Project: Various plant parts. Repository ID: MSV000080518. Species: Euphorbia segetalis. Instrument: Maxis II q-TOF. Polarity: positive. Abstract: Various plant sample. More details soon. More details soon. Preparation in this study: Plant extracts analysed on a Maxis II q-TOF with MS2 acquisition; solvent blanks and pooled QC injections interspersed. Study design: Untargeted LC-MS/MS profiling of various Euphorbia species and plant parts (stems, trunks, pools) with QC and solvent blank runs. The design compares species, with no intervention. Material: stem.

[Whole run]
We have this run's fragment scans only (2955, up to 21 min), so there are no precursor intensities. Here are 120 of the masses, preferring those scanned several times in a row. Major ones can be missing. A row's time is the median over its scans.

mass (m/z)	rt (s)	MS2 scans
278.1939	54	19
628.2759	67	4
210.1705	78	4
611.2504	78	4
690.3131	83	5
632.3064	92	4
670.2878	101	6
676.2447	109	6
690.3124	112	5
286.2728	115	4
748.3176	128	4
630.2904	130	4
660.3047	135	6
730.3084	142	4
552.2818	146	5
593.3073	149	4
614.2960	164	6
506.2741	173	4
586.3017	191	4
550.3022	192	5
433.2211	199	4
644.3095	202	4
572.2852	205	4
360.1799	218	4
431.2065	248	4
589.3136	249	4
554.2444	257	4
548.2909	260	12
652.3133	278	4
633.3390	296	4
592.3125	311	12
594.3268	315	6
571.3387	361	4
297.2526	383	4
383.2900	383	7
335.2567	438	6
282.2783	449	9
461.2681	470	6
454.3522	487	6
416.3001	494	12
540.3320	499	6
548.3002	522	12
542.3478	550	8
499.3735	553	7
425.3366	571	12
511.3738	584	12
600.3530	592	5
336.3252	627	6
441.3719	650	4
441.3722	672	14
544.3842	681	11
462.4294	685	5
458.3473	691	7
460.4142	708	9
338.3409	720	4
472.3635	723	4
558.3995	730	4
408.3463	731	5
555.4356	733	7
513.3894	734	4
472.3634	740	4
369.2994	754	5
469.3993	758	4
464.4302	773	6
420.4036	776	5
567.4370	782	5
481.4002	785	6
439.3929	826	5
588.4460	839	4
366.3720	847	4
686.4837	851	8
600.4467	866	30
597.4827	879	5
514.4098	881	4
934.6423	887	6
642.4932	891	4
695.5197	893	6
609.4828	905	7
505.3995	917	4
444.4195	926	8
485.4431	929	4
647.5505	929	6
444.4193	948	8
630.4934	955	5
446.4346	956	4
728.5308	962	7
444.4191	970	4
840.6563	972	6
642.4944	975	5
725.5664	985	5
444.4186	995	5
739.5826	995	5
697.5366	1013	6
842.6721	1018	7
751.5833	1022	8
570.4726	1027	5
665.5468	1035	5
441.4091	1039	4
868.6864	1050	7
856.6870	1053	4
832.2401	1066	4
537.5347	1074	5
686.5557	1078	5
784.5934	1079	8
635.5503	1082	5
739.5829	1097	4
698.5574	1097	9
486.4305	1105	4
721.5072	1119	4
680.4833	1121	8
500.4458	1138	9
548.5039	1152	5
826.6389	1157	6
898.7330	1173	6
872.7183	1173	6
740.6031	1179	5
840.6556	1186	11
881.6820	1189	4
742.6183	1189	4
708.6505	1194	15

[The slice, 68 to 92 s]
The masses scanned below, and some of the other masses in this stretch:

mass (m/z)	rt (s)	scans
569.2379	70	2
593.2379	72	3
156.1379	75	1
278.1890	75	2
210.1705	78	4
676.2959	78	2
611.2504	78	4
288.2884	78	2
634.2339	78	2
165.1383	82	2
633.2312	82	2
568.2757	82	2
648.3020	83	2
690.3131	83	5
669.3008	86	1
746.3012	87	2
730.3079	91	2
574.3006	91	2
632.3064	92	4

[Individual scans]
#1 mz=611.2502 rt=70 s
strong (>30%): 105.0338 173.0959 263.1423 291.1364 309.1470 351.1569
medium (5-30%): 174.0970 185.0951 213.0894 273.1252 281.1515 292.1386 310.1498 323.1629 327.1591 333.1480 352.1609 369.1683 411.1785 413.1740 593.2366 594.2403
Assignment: C33H39O11+; most likely C33H38O11 as [M+H]+. No structure assigned. Estimated probability 0.98. Likely class: Prenol lipids.
Peaks:
- 593.2366 = C33H37O10+ (loss of H2O)
- 413.1740 = C27H25O4+ (loss of C6H14O7)
- 411.1785 = C24H27O6+
- 369.1683 = C22H25O5+
- 351.1569 = C22H23O4+
- 333.1480 = C22H21O3+
- 327.1591 = C20H23O4+
- 323.1629 = C21H23O3+
- 309.1470 = C20H21O3+
- 291.1364 = C20H19O2+
- 281.1515 = C19H21O2+
- 273.1252 = C20H17O+
- 263.1423 = C19H19O+
- 213.0894 = C14H13O2+
- 185.0951 = C13H13O+
- 173.0959 = C12H13O+
- 105.0338 = C7H5O+

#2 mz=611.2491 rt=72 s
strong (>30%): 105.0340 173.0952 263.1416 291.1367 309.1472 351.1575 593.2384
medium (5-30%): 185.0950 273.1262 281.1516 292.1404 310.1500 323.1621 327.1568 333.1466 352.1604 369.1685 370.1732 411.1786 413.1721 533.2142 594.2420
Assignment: C33H39O11+; most likely C33H38O11 as [M+H]+. No structure assigned. Estimated probability 0.98.
Peaks:
- 593.2384 = C33H37O10+ (loss of H2O)
- 533.2142 = C31H33O8+ (loss of C2H6O3)
- 413.1721 = C27H25O4+ (loss of C6H14O7)
- 411.1786 = C24H27O6+
- 369.1685 = C22H25O5+
- 351.1575 = C22H23O4+
- 333.1466 = C22H21O3+
- 327.1568 = C20H23O4+
- 323.1621 = C21H23O3+
- 309.1472 = C20H21O3+
- 291.1367 = C20H19O2+
- 281.1516 = C19H21O2+
- 273.1262 = C20H17O+
- 263.1416 = C19H19O+
- 185.0950 = C13H13O+
- 173.0952 = C12H13O+
- 105.0340 = C7H5O+

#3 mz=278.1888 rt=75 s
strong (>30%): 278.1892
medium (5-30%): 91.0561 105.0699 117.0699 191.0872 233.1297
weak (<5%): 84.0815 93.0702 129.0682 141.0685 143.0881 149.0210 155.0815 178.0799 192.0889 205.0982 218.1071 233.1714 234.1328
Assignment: The ion is C20H24N+. Estimated probability 1.00.
Peaks:
- 278.1892 = C20H24N+ (precursor)
- 233.1297 = C18H17+ (loss of C2H7N)
- 191.0872 = C15H11+ (loss of C5H13N)
- 129.0682 = C10H9+ (loss of C10H15N)
- 117.0699 = C9H9+ (loss of C11H15N)
- 105.0699 = C8H9+ (loss of C12H15N)
- 84.0815 = C5H10N+ (loss of C15H14)

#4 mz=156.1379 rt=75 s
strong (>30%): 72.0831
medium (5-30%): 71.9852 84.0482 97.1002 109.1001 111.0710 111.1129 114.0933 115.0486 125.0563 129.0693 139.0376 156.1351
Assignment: Tentative composition C9H18NO+. Much of the strong signal is not assigned to this ion.

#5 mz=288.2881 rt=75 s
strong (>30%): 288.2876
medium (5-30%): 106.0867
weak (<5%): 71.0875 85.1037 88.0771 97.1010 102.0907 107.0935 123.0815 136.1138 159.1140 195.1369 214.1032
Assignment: The ion is C17H38NO2+. Estimated probability 1.00.
Peaks:
- 288.2876 = C17H38NO2+ (precursor)
- 97.1010 = C7H13+

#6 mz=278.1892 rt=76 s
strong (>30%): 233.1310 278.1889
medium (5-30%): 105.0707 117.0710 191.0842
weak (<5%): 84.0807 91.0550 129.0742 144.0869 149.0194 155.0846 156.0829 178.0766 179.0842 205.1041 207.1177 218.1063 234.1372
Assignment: The ion is C20H24N+. Estimated probability 1.00.
Peaks:
- 278.1889 = C20H24N+ (precursor)
- 233.1310 = C18H17+ (loss of C2H7N)
- 191.0842 = C15H11+ (loss of C5H13N)
- 179.0842 = C14H11+ (loss of C6H13N)
- 155.0846 = C12H11+ (loss of C8H13N)
- 117.0710 = C9H9+ (loss of C11H15N)
- 105.0707 = C8H9+ (loss of C12H15N)
- 91.0550 = C7H7+ (loss of C13H17N)
- 84.0807 = C5H10N+ (loss of C15H14)

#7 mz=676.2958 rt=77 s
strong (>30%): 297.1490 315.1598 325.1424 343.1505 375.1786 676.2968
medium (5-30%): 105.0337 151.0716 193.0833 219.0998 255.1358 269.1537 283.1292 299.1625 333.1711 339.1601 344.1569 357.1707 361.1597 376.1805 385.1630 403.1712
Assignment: C34H46NO13+; most likely C34H42O13 as [M+NH4]+. No structure assigned. Estimated probability 0.96.
Peaks:
- 676.2968 = C34H46NO13+ (precursor)
- 403.1712 = C22H27O7+
- 385.1630 = C22H25O6+
- 375.1786 = C21H27O6+
- 344.1569 = C12H26NO10+
- 339.1601 = C21H23O4+
- 333.1711 = C19H25O5+
- 325.1424 = C20H21O4+
- 315.1598 = C19H23O4+
- 299.1625 = C19H23O3+
- 297.1490 = C19H21O3+
- 283.1292 = C18H19O3+
- 269.1537 = C18H21O2+
- 255.1358 = C17H19O2+
- 219.0998 = C13H15O3+
- 193.0833 = C11H13O3+
- 105.0337 = C7H5O+

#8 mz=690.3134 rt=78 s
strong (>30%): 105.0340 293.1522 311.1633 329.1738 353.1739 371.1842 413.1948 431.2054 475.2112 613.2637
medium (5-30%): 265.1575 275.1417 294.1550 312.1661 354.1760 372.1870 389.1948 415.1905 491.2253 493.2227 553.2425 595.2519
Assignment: C35H48NO13+; most likely C35H44O13 as [M+NH4]+. No structure assigned. Estimated probability 0.99.
Peaks:
- 613.2637 = C33H41O11+ (loss of C2H7NO2)
- 595.2519 = C33H39O10+
- 553.2425 = C31H37O9+ (loss of C4H11NO4)
- 491.2253 = C26H35O9+ (loss of C9H13NO4)
- 475.2112 = C22H35O11+
- 431.2054 = C24H31O7+
- 413.1948 = C24H29O6+
- 389.1948 = C22H29O6+
- 371.1842 = C22H27O5+
- 353.1739 = C22H25O4+
- 329.1738 = C20H25O4+
- 311.1633 = C20H23O3+
- 293.1522 = C20H21O2+
- 275.1417 = C20H19O+
- 265.1575 = C19H21O+
- 105.0340 = C7H5O+

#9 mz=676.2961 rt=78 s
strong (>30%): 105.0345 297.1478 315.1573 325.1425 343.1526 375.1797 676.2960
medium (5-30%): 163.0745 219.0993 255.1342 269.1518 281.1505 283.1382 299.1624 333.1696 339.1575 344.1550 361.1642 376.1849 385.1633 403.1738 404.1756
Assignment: C34H46NO13+; most likely C34H42O13 as [M+NH4]+. No structure assigned. Estimated probability 0.96.
Peaks:
- 676.2960 = C34H46NO13+ (precursor)
- 403.1738 = C22H27O7+
- 385.1633 = C22H25O6+
- 375.1797 = C21H27O6+
- 361.1642 = C20H25O6+
- 343.1526 = C20H23O5+
- 339.1575 = C21H23O4+
- 333.1696 = C19H25O5+
- 325.1425 = C20H21O4+
- 315.1573 = C19H23O4+
- 299.1624 = C19H23O3+
- 297.1478 = C19H21O3+
- 283.1382 = C11H23O8+
- 281.1505 = C19H21O2+
- 269.1518 = C18H21O2+
- 219.0993 = C13H15O3+
- 163.0745 = C10H11O2+
- 105.0345 = C7H5O+

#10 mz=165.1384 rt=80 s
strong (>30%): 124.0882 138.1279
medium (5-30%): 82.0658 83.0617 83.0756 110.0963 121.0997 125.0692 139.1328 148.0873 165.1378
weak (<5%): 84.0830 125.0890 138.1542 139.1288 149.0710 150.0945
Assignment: The ion is C10H17N2+. This ion alone may not settle the call. Estimated probability 0.92.
Peaks:
- 165.1378 = C10H17N2+ (precursor)
- 138.1279 = C9H16N+ (loss of HCN)
- 121.0997 = C9H13+ (loss of CH4N2)
- 110.0963 = C7H12N+ (loss of C3H5N)
- 83.0617 = C4H7N2+ (loss of C6H10)
- 82.0658 = C5H8N+ (loss of C5H9N)

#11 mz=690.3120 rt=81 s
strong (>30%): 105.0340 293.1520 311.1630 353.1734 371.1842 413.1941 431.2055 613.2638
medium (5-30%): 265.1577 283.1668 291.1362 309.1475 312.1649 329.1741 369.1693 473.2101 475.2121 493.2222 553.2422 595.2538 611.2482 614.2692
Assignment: C35H48NO13+; most likely C35H44O13 as [M+NH4]+. No structure assigned. Estimated probability 0.97.
Peaks:
- 613.2638 = C33H41O11+ (loss of C2H7NO2)
- 611.2482 = C33H39O11+
- 595.2538 = C33H39O10+
- 553.2422 = C31H37O9+ (loss of C4H11NO4)
- 475.2121 = C22H35O11+
- 431.2055 = C24H31O7+
- 413.1941 = C24H29O6+
- 371.1842 = C22H27O5+
- 369.1693 = C22H25O5+
- 353.1734 = C22H25O4+
- 329.1741 = C20H25O4+
- 311.1630 = C20H23O3+
- 309.1475 = C20H21O3+
- 293.1520 = C20H21O2+
- 291.1362 = C20H19O2+
- 283.1668 = C19H23O2+
- 265.1577 = C19H21O+
- 105.0340 = C7H5O+

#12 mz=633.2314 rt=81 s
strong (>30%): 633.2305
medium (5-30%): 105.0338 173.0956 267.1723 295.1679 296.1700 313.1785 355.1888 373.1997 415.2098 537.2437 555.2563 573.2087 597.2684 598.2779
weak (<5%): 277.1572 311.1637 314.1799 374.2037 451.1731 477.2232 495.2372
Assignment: Comes out with scan 1, and together they fit one molecule, C33H38O11, as [M+H]+ there and [M+Na]+ here. The ion is then C33H38NaO11+.
Peaks:
- 633.2305 = C33H38NaO11+ (precursor)
- 573.2087 = C31H34NaO9+ (loss of C2H4O2)
- 173.0956 = C12H13O+
- 105.0338 = C7H5O+

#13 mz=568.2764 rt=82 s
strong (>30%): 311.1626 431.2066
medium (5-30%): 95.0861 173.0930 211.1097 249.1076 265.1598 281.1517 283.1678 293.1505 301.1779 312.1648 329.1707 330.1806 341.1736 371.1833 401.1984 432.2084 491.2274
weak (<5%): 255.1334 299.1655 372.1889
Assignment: C28H42NO11+; most likely C28H38O11 as [M+NH4]+. No structure assigned. Estimated probability 0.99.
Peaks:
- 491.2274 = C26H35O9+ (loss of C2H7NO2)
- 431.2066 = C24H31O7+ (loss of C4H11NO4)
- 371.1833 = C22H27O5+ (loss of C6H15NO6)
- 341.1736 = C21H25O4+
- 329.1707 = C20H25O4+
- 311.1626 = C20H23O3+
- 301.1779 = C19H25O3+
- 299.1655 = C19H23O3+
- 293.1505 = C20H21O2+
- 283.1678 = C19H23O2+
- 281.1517 = C19H21O2+
- 265.1598 = C19H21O+
- 211.1097 = C15H15O+
- 95.0861 = C7H11+

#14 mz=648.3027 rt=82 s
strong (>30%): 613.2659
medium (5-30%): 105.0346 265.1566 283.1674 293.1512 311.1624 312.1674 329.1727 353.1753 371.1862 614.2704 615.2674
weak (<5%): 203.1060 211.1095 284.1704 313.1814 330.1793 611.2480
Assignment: Mass differences fit H2O + NH3 to 613.2659. Candidate ion formulas, none certain: C33H46NO12+ 0.14; C26H50NO17+ 0.10. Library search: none.

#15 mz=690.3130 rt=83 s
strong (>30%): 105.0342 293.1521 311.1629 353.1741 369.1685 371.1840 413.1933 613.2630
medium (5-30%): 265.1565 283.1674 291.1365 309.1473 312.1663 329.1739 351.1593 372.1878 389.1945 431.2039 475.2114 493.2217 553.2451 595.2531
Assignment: C35H48NO13+; most likely C35H44O13 as [M+NH4]+. No structure assigned. Estimated probability 0.97.
Peaks:
- 613.2630 = C33H41O11+ (loss of C2H7NO2)
- 595.2531 = C33H39O10+
- 553.2451 = C31H37O9+ (loss of C4H11NO4)
- 475.2114 = C22H35O11+
- 431.2039 = C24H31O7+
- 413.1933 = C24H29O6+
- 389.1945 = C22H29O6+
- 371.1840 = C22H27O5+
- 369.1685 = C22H25O5+
- 353.1741 = C22H25O4+
- 351.1593 = C22H23O4+
- 329.1739 = C20H25O4+
- 311.1629 = C20H23O3+
- 309.1473 = C20H21O3+
- 293.1521 = C20H21O2+
- 291.1365 = C20H19O2+
- 283.1674 = C19H23O2+
- 265.1565 = C19H21O+
- 105.0342 = C7H5O+

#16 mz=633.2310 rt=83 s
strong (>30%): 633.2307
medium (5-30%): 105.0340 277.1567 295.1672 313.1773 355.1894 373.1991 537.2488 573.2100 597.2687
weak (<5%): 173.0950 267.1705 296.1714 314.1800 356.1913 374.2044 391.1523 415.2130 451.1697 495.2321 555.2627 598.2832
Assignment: This mass peaks at the same time as that of scan 1, and together they fit one molecule, C33H38O11, as [M+H]+ there and [M+Na]+ here. So this ion is probably C33H38NaO11+.
Peaks:
- 633.2307 = C33H38NaO11+ (precursor)
- 267.1705 = C17H24NaO+
- 105.0340 = C7H5O+

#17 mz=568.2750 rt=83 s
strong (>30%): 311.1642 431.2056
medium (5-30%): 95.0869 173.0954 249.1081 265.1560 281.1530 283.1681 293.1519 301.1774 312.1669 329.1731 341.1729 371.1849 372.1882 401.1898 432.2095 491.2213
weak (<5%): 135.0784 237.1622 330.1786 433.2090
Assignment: C28H42NO11+; most likely C28H38O11 as [M+NH4]+. No structure assigned. Estimated probability 0.99.
Peaks:
- 491.2213 = C26H35O9+ (loss of C2H7NO2)
- 431.2056 = C24H31O7+ (loss of C4H11NO4)
- 371.1849 = C22H27O5+ (loss of C6H15NO6)
- 341.1729 = C21H25O4+
- 329.1731 = C20H25O4+
- 311.1642 = C20H23O3+
- 301.1774 = C19H25O3+
- 293.1519 = C20H21O2+
- 283.1681 = C19H23O2+
- 281.1530 = C19H21O2+
- 265.1560 = C19H21O+
- 237.1622 = C18H21+
- 173.0954 = C12H13O+
- 135.0784 = C9H11O+
- 95.0869 = C7H11+

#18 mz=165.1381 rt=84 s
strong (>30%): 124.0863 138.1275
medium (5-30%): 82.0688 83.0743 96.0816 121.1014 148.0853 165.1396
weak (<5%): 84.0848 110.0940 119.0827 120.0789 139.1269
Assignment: Tentative composition C10H17N2+. This ion alone may not settle the call. Estimated probability 0.88.
Peaks:
- 165.1396 = C10H17N2+ (precursor)
- 138.1275 = C9H16N+ (loss of HCN)
- 121.1014 = C9H13+ (loss of CH4N2)
- 120.0789 = C8H10N+ (loss of C2H7N)
- 96.0816 = C6H10N+ (loss of C4H7N)

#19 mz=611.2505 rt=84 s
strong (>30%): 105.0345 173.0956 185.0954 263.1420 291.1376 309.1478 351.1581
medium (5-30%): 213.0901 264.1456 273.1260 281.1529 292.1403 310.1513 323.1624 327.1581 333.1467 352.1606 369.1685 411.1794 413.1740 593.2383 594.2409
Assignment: C33H39O11+; most likely C33H38O11 as [M+H]+. No structure assigned. Estimated probability 0.98.
Peaks:
- 593.2383 = C33H37O10+ (loss of H2O)
- 413.1740 = C27H25O4+ (loss of C6H14O7)
- 411.1794 = C24H27O6+
- 369.1685 = C22H25O5+
- 351.1581 = C22H23O4+
- 333.1467 = C22H21O3+
- 327.1581 = C20H23O4+
- 323.1624 = C21H23O3+
- 309.1478 = C20H21O3+
- 291.1376 = C20H19O2+
- 281.1529 = C19H21O2+
- 273.1260 = C20H17O+
- 263.1420 = C19H19O+
- 213.0901 = C14H13O2+
- 185.0954 = C13H13O+
- 173.0956 = C12H13O+
- 105.0345 = C7H5O+

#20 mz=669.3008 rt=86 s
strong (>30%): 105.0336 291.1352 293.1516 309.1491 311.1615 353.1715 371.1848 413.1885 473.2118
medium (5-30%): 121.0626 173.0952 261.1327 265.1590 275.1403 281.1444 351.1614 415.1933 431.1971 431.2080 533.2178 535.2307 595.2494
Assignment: Candidate ion formulas, none certain: C38H46NaO9+ 0.09. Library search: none.

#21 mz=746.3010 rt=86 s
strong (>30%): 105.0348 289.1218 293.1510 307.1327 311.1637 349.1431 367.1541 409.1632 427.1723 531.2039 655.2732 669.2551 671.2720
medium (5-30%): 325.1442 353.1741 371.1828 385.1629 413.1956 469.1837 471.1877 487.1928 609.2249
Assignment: Tentative composition C37H48NO15+. Estimated probability 0.51.
Peaks:
- 671.2720 = C35H43O13+ (loss of C2H5NO2)
- 669.2551 = C35H41O13+ (loss of C2H7NO2)
- 655.2732 = C35H43O12+ (loss of C2H5NO3)
- 609.2249 = C33H37O11+ (loss of C4H11NO4)
- 531.2039 = C24H35O13+
- 487.1928 = C26H31O9+
- 471.1877 = C22H31O11+
- 469.1837 = C26H29O8+
- 427.1723 = C24H27O7+
- 413.1956 = C24H29O6+
- 409.1632 = C24H25O6+
- 385.1629 = C22H25O6+
- 367.1541 = C22H23O5+
- 353.1741 = C22H25O4+
- 349.1431 = C22H21O4+
- 325.1442 = C20H21O4+
- 311.1637 = C20H23O3+
- 307.1327 = C20H19O3+
- 293.1510 = C20H21O2+
- 289.1218 = C20H17O2+
- 105.0348 = C7H5O+

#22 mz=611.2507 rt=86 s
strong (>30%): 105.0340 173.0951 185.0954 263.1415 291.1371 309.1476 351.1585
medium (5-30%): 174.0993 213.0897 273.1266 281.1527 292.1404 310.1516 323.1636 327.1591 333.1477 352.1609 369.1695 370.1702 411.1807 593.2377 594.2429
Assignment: C33H39O11+; most likely C33H38O11 as [M+H]+. No structure assigned. Estimated probability 0.98. Likely class: Prenol lipids.
Peaks:
- 593.2377 = C33H37O10+ (loss of H2O)
- 369.1695 = C22H25O5+
- 351.1585 = C22H23O4+
- 333.1477 = C22H21O3+
- 327.1591 = C20H23O4+
- 323.1636 = C21H23O3+
- 309.1476 = C20H21O3+
- 291.1371 = C20H19O2+
- 281.1527 = C19H21O2+
- 273.1266 = C20H17O+
- 263.1415 = C19H19O+
- 213.0897 = C14H13O2+
- 185.0954 = C13H13O+
- 173.0951 = C12H13O+
- 105.0340 = C7H5O+

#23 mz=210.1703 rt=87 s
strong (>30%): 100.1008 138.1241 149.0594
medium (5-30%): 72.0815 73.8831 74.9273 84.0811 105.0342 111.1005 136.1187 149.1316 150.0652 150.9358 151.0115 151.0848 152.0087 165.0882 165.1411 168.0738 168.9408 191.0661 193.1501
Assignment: No formula scored well. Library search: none.

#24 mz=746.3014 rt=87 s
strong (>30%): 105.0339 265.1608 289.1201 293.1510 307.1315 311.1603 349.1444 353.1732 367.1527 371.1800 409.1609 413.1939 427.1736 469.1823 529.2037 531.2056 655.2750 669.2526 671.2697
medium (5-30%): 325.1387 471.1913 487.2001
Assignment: Tentative composition C37H48NO15+. Estimated probability 0.51.
Peaks:
- 671.2697 = C35H43O13+ (loss of C2H5NO2)
- 669.2526 = C35H41O13+ (loss of C2H7NO2)
- 655.2750 = C35H43O12+ (loss of C2H5NO3)
- 531.2056 = C24H35O13+
- 529.2037 = C28H33O10+
- 469.1823 = C26H29O8+
- 427.1736 = C24H27O7+
- 413.1939 = C24H29O6+
- 371.1800 = C29H23+
- 367.1527 = C22H23O5+
- 353.1732 = C22H25O4+
- 349.1444 = C22H21O4+
- 311.1603 = C20H23O3+
- 307.1315 = C20H19O3+
- 293.1510 = C20H21O2+
- 289.1201 = C20H17O2+
- 265.1608 = C19H21O+
- 105.0339 = C7H5O+

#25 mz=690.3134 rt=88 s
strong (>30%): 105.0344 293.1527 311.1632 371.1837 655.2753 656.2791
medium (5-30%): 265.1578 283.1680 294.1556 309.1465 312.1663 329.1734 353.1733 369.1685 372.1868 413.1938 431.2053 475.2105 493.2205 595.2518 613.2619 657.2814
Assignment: C35H48NO13+; most likely C35H44O13 as [M+NH4]+. No structure assigned. Estimated probability 0.99.
Peaks:
- 655.2753 = C35H43O12+ (loss of H2O + NH3)
- 613.2619 = C33H41O11+ (loss of C2H7NO2)
- 595.2518 = C33H39O10+
- 493.2205 = C29H33O7+ (loss of C6H15NO6)
- 431.2053 = C24H31O7+
- 413.1938 = C24H29O6+
- 371.1837 = C22H27O5+
- 369.1685 = C22H25O5+
- 353.1733 = C22H25O4+
- 329.1734 = C20H25O4+
- 311.1632 = C20H23O3+
- 309.1465 = C20H21O3+
- 293.1527 = C20H21O2+
- 283.1680 = C19H23O2+
- 265.1578 = C19H21O+
- 105.0344 = C7H5O+

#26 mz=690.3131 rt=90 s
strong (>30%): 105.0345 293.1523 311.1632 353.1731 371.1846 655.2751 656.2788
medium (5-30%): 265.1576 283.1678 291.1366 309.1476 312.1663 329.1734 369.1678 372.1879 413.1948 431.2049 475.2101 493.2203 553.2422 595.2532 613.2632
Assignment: C35H48NO13+; most likely C35H44O13 as [M+NH4]+. No structure assigned. Estimated probability 0.99.
Peaks:
- 655.2751 = C35H43O12+ (loss of H2O + NH3)
- 613.2632 = C33H41O11+ (loss of C2H7NO2)
- 595.2532 = C33H39O10+
- 553.2422 = C31H37O9+ (loss of C4H11NO4)
- 493.2203 = C29H33O7+ (loss of C6H15NO6)
- 431.2049 = C24H31O7+
- 413.1948 = C24H29O6+
- 371.1846 = C22H27O5+
- 369.1678 = C22H25O5+
- 353.1731 = C22H25O4+
- 329.1734 = C20H25O4+
- 311.1632 = C20H23O3+
- 309.1476 = C20H21O3+
- 293.1523 = C20H21O2+
- 291.1366 = C20H19O2+
- 283.1678 = C19H23O2+
- 265.1576 = C19H21O+
- 105.0345 = C7H5O+

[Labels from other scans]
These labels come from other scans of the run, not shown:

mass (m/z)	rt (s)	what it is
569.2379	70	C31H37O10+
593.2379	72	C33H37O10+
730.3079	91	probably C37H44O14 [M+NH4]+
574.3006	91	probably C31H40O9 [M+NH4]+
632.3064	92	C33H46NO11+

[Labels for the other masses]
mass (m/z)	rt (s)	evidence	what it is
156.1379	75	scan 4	tentatively C9H18NO+ (the spectrum may be mixed)
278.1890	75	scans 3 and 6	C20H24N+
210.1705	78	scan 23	unknown
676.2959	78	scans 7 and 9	probably C34H42O13 [M+NH4]+
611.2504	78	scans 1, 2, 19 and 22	probably C33H38O11 [M+H]+
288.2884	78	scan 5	C17H38NO2+
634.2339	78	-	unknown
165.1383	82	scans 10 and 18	probably C10H17N2+
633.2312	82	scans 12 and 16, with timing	probably [M+Na]+ of the molecule that gives 611.2504 (C33H38O11)
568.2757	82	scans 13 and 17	probably C28H38O11 [M+NH4]+
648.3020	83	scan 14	unknown
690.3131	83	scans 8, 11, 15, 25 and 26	probably C35H44O13 [M+NH4]+
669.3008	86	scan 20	unknown
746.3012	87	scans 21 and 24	tentatively C37H48NO15+

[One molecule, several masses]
- At 78 s, 2 masses probably come from one molecule, C33H38O11: 611.2504 [M+H]+ and 633.2312 [M+Na]+.